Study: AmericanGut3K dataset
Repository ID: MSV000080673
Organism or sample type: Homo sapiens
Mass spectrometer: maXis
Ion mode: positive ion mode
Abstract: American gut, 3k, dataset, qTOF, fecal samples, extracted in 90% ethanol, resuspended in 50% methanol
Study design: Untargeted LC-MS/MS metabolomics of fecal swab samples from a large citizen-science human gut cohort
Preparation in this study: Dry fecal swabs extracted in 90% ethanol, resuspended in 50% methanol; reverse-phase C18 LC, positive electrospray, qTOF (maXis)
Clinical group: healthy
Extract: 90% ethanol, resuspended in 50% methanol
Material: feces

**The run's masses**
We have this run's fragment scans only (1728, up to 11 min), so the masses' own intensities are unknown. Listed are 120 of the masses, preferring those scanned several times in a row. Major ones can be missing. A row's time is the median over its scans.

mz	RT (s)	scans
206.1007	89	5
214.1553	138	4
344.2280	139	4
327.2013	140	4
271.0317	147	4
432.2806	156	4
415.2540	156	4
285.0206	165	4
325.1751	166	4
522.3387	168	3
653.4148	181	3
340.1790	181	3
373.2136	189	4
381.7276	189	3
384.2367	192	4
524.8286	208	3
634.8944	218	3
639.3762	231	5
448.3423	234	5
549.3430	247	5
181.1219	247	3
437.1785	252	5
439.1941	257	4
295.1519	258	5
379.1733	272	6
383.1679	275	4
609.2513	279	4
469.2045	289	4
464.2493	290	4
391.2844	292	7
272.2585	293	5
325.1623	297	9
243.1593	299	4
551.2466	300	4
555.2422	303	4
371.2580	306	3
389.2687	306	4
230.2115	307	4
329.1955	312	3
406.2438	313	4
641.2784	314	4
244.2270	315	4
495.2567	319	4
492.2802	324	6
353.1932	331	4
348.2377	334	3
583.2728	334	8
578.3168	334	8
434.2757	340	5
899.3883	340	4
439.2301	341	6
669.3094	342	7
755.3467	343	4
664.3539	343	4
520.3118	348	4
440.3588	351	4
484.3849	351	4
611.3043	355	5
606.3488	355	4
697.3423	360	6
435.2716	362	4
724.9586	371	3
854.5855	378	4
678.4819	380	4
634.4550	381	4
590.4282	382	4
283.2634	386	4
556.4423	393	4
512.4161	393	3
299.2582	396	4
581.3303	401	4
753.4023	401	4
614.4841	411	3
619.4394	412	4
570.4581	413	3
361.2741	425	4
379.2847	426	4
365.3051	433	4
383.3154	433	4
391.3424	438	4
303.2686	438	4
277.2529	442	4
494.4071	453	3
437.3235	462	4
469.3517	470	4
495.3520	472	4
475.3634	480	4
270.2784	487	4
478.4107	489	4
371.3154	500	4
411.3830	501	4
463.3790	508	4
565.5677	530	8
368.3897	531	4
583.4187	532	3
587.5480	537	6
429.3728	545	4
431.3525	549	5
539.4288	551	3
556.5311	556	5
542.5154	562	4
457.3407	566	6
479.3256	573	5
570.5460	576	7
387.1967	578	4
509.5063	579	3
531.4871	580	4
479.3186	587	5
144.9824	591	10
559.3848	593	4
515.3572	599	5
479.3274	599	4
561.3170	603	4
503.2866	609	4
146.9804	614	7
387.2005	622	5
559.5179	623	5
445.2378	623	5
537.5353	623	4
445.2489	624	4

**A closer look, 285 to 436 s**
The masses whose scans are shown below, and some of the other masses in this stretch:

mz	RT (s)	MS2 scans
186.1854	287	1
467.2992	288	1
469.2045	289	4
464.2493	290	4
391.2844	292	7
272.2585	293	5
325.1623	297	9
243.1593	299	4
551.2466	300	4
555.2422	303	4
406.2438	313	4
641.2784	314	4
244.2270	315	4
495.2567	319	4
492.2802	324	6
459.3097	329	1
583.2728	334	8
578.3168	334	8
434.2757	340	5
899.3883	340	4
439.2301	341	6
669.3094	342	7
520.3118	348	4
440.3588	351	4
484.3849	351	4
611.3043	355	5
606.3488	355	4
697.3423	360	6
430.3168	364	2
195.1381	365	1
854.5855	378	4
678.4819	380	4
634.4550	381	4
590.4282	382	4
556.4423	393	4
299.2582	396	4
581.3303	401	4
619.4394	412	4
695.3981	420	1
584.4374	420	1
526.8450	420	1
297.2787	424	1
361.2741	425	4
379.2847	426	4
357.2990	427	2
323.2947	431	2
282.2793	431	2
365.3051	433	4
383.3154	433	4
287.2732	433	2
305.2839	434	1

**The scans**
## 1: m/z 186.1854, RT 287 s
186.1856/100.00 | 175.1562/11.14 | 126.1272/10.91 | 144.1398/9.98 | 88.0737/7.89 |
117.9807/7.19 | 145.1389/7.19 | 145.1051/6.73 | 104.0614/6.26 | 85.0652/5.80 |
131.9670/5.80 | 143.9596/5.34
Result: Best ion formula, uncertain: C11H24NO+.

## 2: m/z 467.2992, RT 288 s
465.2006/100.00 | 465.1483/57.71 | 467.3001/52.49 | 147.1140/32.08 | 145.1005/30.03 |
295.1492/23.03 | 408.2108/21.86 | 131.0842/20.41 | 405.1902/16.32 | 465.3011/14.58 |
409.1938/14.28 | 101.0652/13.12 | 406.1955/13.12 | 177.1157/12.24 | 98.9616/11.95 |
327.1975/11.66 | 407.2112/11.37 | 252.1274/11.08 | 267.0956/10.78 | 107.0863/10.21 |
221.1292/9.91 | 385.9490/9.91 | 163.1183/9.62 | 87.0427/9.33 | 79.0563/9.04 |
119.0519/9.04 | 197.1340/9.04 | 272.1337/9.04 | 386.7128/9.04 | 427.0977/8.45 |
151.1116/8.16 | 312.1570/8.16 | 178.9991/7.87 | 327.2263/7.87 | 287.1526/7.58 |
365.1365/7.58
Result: By mass alone: 145.1005 C11H13+, 107.0863 C8H11+. Formula: undetermined. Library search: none.

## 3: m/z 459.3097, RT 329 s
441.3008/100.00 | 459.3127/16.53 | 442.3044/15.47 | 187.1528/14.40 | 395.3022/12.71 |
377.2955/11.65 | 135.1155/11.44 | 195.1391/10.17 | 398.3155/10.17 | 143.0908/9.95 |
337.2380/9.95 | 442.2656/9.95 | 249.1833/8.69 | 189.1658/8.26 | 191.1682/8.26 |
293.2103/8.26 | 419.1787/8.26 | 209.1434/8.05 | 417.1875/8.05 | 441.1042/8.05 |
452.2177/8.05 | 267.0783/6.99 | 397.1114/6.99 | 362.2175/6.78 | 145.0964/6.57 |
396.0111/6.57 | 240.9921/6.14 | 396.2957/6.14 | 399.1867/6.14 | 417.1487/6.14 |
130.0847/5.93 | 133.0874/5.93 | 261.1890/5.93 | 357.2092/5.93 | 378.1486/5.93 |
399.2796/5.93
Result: Best ion formula, uncertain: C28H43O5+. Confidence 0.60.
Fragment ions:
- 459.3127 = C28H43O5+ (precursor)
- 441.3008 = C28H41O4+ loss of H2O
- 398.3155 = C27H42O2+•
- 337.2380 = C20H33O4+ loss of C8H10O
- 293.2103 = C18H29O3+ loss of C10H14O2
- 249.1833 = C16H25O2+

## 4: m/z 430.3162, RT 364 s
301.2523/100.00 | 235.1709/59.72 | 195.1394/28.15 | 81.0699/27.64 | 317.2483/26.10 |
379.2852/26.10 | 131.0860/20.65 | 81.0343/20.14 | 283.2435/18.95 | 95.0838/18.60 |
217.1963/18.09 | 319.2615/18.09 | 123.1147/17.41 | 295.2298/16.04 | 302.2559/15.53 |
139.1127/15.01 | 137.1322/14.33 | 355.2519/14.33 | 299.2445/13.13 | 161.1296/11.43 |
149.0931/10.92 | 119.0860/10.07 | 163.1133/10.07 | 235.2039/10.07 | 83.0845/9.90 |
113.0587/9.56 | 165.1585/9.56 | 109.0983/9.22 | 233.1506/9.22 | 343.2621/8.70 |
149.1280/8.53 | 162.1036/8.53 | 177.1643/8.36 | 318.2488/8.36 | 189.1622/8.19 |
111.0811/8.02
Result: By mass alone: 149.1280 C6H17N2O2+, 137.1322 C10H17+, 131.0860 C10H11+, 119.0860 C9H11+, 111.0811 C7H11O+, 83.0845 C6H11+, 81.0699 C6H9+, 81.0343 C5H5O+. Formula: undetermined. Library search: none.

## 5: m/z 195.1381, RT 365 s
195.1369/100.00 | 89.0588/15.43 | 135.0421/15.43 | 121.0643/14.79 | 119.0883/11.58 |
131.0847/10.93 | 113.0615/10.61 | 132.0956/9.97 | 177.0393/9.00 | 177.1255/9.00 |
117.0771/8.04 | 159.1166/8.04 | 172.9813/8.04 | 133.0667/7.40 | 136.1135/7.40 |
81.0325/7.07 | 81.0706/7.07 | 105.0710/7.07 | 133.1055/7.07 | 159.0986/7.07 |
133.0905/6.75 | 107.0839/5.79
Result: Ion C12H19O2+, likely [M+H]+ of C12H18O2; structure open.

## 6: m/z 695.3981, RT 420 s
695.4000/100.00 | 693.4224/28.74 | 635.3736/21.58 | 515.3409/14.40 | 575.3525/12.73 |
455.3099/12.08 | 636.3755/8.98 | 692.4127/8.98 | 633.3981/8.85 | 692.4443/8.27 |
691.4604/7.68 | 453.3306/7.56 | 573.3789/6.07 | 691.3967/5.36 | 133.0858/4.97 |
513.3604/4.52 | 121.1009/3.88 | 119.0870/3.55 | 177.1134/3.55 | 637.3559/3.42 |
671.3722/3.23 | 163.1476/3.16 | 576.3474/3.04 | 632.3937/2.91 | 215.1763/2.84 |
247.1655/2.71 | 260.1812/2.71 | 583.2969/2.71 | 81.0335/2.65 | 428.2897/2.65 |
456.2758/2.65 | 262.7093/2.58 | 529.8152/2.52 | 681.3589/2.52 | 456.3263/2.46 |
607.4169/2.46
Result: Best ion formula, uncertain: C35H60NaO12+. This scan alone may not settle the call. Confidence 0.78.
Fragment ions:
- 695.4000 = C35H60NaO12+ (precursor)
- 635.3736 = C33H56NaO10+ loss of C2H4O2
- 633.3981 = C34H58NaO9+ loss of CH2O3
- 575.3525 = C31H52NaO8+ loss of C4H8O4
- 573.3789 = C34H53O7+
- 515.3409 = C24H51O11+ loss of C11H9NaO
- 513.3604 = C25H53O10+ loss of C10H7NaO2
- 455.3099 = C27H44NaO4+
- 453.3306 = C28H46NaO3+
- 247.1655 = C14H24NaO2+
- 163.1476 = C12H19+
- 133.0858 = C6H13O3+
- 121.1009 = C9H13+
- 81.0335 = C5H5O+

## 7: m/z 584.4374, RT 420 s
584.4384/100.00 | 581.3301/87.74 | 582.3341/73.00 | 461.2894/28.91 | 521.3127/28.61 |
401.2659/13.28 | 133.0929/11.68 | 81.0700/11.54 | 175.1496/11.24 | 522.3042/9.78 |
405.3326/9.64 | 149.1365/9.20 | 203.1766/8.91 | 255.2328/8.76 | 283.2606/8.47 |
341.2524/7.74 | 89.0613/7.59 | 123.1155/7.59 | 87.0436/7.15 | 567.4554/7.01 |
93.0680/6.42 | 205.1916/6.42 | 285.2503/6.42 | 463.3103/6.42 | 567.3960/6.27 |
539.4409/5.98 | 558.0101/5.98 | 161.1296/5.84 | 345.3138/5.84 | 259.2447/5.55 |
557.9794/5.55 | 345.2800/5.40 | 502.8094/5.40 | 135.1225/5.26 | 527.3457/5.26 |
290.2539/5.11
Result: Best ion formula, uncertain: C29H62NO10+. This scan alone may not settle the call. Some main peaks are unassigned, so the spectrum may be mixed.

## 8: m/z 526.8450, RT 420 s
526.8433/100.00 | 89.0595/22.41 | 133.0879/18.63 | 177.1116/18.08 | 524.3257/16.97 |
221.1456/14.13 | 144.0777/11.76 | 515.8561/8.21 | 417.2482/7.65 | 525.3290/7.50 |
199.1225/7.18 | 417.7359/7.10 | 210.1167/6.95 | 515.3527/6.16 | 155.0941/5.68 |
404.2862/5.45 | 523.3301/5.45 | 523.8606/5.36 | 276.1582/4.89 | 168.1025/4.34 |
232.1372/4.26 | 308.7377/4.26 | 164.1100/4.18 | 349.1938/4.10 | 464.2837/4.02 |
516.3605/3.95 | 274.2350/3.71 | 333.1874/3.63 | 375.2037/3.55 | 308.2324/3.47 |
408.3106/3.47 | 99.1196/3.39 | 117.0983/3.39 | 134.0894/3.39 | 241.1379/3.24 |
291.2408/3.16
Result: By mass alone: 168.1025 C9H14NO2+, 89.0595 C4H9O2+. Often a marker: 89.0595 (polyethylene glycol unit); isomers are possible. Formula: undetermined. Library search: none.

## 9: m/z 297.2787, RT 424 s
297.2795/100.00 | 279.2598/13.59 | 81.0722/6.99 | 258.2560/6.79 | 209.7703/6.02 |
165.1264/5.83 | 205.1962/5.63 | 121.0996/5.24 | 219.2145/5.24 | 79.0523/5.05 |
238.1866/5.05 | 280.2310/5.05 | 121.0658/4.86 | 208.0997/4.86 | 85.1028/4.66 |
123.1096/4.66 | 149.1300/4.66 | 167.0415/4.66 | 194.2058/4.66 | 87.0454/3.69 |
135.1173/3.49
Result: Ion C19H37O2+, likely [M+H]+ of C19H36O2; structure open.

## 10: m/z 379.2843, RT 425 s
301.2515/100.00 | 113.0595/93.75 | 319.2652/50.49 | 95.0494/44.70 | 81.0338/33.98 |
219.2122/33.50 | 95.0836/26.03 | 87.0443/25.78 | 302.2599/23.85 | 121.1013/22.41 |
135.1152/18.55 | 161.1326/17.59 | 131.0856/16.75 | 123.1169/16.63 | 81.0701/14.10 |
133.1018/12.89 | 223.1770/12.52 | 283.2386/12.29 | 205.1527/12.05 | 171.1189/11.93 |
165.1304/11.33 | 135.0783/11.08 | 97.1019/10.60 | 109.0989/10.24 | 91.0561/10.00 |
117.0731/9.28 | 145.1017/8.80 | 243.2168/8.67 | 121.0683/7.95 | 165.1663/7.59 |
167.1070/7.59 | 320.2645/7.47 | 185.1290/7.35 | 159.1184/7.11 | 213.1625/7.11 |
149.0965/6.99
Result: Ion C23H39O4+, likely [M+H]+ of C23H38O4; structure open. Confidence 0.84.
Fragment ions:
- 302.2599 = C21H34O+•
- 301.2515 = C21H33O+ loss of C2H6O3
- 167.1070 = C10H15O2+
- 161.1326 = C12H17+
- 149.0965 = C10H13O+
- 145.1017 = C11H13+
- 133.1018 = C10H13+
- 131.0856 = C10H11+
- 123.1169 = C9H15+
- 121.1013 = C9H13+
- 113.0595 = C6H9O2+
- 97.1019 = C7H13+
- 95.0494 = C6H7O+
- 87.0443 = C4H7O2+
- 81.0701 = C6H9+
- 81.0338 = C5H5O+
Chance of each structure for C23H38O4 [M+H]+:
- Persenone A, CCCCCC=CCC=CCCCCCC=CC(=O)CC(O)COC(C)=O, p=51%
- other, p=49%

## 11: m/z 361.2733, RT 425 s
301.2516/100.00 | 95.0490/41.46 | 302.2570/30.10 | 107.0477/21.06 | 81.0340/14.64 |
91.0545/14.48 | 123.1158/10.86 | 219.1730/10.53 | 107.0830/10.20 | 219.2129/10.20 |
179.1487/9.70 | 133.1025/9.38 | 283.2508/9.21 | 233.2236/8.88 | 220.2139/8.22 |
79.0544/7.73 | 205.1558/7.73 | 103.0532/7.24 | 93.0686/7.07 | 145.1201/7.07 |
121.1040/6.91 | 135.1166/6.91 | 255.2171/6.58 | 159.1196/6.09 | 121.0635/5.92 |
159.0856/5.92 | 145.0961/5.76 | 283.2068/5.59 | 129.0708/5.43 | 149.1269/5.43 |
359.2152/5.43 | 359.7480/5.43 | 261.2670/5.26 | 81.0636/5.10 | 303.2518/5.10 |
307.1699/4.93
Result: Appears at about the same time as scan 10, and together they fit one molecule, C23H38O4, as [M+H]+ there and [M+H-H2O]+ here. The ion is then C23H37O3+.
Fragment ions:
- 301.2516 = C21H33O+ loss of C2H4O2
- 283.2068 = C20H27O+
- 219.1730 = C15H23O+ loss of C8H14O2
- 135.1166 = C10H15+
- 123.1158 = C9H15+
- 121.0635 = C8H9O+
- 103.0532 = C8H7+
- 95.0490 = C6H7O+
- 91.0545 = C7H7+
- 81.0340 = C5H5O+
- 79.0544 = C6H7+
Chance of each structure for C23H36O3 [M+H]+:
- 3alpha-Acetyloxy-5alpha-pregnan-20-one, CC(=O)OC1CCC2(C)C(CCC3C2CCC2(C)C(C(C)=O)CCC32)C1, p=13%
- CC(=O)OC1CCC2C3CCC4CC(C(C)=O)CCC4(C)C3CCC12C, p=7%
- CCC1CCC2C3CCC4CC(OC(C)=O)CCC4(C)C3C(=O)CC12C, p=7%
- other, p=73%

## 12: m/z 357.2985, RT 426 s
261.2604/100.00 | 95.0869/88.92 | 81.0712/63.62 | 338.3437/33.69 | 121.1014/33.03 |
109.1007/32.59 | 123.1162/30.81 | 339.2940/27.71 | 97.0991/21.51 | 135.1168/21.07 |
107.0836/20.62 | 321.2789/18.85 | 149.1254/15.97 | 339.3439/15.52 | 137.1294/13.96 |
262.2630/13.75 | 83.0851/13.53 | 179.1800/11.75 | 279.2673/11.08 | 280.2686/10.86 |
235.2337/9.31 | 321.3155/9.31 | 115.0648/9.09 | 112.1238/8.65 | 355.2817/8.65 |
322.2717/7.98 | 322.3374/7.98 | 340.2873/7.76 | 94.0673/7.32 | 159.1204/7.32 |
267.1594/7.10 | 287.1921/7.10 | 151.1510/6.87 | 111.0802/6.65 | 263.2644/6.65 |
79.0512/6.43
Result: Best ion formula, uncertain: C21H41O4+. This scan alone may not settle the call.

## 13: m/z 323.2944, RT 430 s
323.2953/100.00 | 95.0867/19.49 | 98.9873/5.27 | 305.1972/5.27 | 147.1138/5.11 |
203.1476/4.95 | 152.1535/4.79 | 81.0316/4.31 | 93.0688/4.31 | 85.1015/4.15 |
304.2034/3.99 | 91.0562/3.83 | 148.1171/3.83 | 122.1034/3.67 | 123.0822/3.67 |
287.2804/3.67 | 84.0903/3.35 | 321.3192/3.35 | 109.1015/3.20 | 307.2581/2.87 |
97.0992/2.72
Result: Composition C21H39O2+; not identified further.

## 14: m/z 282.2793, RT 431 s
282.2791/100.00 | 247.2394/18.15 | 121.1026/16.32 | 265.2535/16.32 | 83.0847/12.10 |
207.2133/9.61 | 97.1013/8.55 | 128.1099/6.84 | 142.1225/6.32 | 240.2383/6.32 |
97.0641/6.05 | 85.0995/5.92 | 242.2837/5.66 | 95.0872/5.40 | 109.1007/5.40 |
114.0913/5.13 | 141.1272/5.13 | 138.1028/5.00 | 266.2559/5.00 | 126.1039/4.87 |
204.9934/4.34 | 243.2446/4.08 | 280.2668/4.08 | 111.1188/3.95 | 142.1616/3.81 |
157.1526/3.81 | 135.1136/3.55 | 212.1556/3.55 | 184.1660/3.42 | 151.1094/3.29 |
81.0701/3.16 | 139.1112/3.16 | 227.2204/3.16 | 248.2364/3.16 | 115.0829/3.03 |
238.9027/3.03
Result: Composition C18H36NO+; not identified further.

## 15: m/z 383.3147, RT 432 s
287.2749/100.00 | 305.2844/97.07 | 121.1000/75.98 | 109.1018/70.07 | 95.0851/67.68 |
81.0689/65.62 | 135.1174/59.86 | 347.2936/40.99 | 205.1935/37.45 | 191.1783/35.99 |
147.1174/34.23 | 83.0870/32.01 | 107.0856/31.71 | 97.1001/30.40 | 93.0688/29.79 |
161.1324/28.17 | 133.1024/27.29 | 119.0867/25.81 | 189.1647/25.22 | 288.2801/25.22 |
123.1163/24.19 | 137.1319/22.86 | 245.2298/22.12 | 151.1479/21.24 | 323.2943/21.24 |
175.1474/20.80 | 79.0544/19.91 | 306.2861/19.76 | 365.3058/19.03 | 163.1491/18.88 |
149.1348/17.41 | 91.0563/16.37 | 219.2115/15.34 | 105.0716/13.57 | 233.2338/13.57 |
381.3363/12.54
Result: Ion C23H43O4+, likely [M+H]+ of C23H42O4; structure open. Confidence 0.93. Class: Fatty Acyls.
Fragment ions:
- 365.3058 = C23H41O3+ loss of H2O
- 347.2936 = C23H39O2+ loss of 2 H2O
- 323.2943 = C21H39O2+ loss of C2H4O2
- 305.2844 = C21H37O+ loss of C2H6O3
- 219.2115 = C16H27+ loss of C7H16O4
- 205.1935 = C15H25+ loss of C8H18O4
- 191.1783 = C14H23+ loss of C9H20O4
- 175.1474 = C13H19+
- 161.1324 = C12H17+
- 151.1479 = C11H19+
- 147.1174 = C11H15+
- 137.1319 = C10H17+
- 135.1174 = C10H15+
- 123.1163 = C9H15+
- 121.1000 = C9H13+
- 109.1018 = C8H13+
- 107.0856 = C8H11+
- 97.1001 = C7H13+
- 95.0851 = C7H11+
- 93.0688 = C7H9+
- 81.0689 = C6H9+
- 79.0544 = C6H7+
Chance of each structure for C23H42O4 [M+H]+:
- 2,4-dihydroxyhenicosa-12,15-dienyl acetate, CCCCCC=CCC=CCCCCCCCC(O)CC(O)COC(C)=O, p=37%
- other, p=63%

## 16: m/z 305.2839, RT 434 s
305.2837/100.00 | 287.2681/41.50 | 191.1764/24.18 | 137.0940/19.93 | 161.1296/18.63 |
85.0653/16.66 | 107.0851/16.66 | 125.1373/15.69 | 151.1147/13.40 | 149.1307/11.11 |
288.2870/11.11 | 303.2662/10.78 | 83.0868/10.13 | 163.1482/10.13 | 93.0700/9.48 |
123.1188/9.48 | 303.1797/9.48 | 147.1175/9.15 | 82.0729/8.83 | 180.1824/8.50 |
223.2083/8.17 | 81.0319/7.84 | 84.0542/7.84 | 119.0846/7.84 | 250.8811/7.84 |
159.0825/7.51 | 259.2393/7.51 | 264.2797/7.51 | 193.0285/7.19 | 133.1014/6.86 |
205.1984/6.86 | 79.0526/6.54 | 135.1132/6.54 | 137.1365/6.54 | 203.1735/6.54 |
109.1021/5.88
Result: Composition C21H37O+; not identified further.

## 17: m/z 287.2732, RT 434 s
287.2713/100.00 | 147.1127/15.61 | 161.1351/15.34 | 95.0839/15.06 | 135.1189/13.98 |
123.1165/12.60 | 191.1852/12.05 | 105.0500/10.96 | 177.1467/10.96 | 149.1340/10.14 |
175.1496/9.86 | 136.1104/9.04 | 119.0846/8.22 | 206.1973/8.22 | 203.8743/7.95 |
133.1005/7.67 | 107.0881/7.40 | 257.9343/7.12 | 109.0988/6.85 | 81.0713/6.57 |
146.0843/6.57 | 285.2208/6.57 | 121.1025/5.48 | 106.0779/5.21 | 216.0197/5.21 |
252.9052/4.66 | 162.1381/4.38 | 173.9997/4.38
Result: Best ion formula, uncertain: C21H35+.

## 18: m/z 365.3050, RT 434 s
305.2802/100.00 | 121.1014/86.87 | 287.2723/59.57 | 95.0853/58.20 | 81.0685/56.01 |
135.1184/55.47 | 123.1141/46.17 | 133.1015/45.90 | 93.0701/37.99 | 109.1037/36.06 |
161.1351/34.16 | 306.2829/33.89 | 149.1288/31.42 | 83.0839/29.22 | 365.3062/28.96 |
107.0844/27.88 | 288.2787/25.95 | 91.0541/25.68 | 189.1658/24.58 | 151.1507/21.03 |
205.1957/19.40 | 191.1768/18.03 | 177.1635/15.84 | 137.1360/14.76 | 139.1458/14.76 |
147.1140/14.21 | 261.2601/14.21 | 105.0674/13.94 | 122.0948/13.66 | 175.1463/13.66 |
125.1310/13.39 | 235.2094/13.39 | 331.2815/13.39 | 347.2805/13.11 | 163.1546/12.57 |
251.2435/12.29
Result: Comes out with scan 15, and the two masses fit one molecule, C23H42O4, as [M+H]+ there and [M+H-H2O]+ here. So this ion is probably C23H41O3+.

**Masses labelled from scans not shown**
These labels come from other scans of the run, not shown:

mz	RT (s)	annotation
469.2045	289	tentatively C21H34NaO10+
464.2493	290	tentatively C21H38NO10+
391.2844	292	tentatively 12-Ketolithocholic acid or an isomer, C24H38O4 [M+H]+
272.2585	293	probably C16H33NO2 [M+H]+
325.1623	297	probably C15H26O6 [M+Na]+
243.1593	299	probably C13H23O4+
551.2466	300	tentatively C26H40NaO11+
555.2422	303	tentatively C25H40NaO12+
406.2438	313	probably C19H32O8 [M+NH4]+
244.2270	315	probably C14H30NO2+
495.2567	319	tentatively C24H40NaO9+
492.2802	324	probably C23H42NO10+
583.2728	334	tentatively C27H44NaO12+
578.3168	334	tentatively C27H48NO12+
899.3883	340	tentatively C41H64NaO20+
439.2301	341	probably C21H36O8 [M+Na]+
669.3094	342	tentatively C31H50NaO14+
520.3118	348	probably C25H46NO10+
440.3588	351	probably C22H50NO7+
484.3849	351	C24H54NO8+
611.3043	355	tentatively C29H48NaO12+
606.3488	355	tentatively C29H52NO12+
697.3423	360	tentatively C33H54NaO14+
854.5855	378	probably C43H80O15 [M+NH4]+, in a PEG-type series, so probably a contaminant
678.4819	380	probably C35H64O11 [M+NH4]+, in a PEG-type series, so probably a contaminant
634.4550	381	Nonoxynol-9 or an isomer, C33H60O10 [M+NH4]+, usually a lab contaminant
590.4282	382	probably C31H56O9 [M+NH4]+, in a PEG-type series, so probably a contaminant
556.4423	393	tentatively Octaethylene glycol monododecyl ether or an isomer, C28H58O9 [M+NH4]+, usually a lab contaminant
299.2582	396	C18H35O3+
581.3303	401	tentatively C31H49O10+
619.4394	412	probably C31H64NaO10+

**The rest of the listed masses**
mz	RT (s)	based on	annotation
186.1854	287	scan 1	tentatively C11H24NO+
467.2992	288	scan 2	unlabelled
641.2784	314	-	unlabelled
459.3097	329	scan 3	tentatively C28H43O5+
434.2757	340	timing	probably [M+NH4]+ of the molecule that gives 439.2301 (C21H36O8)
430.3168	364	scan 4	unlabelled
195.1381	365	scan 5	probably C12H18O2 [M+H]+
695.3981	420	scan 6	tentatively C35H60NaO12+
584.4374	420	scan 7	tentatively C29H62NO10+ (the spectrum may be mixed)
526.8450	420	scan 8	unlabelled
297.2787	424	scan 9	probably C19H36O2 [M+H]+
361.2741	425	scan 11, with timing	probably [M+H-H2O]+ of the molecule that gives 379.2847 (C23H38O4)
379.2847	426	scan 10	probably C23H38O4 [M+H]+
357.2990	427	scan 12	tentatively C21H41O4+
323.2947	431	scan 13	probably C21H39O2+
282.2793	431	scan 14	probably C18H36NO+
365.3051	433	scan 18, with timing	probably [M+H-H2O]+ of the molecule that gives 383.3154 (C23H42O4)
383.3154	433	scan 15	probably C23H42O4 [M+H]+
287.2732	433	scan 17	tentatively C21H35+
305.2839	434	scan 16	probably C21H37O+

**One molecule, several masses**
- At 341 s, 2 masses probably come from one molecule, C21H36O8: 439.2301 [M+Na]+ and 434.2757 [M+NH4]+.
- At 426 s, 2 masses probably come from one molecule, C23H38O4: 379.2847 [M+H]+ and 361.2741 [M+H-H2O]+.
- At 433 s, 2 masses probably come from one molecule, C23H42O4: 383.3154 [M+H]+ and 365.3051 [M+H-H2O]+.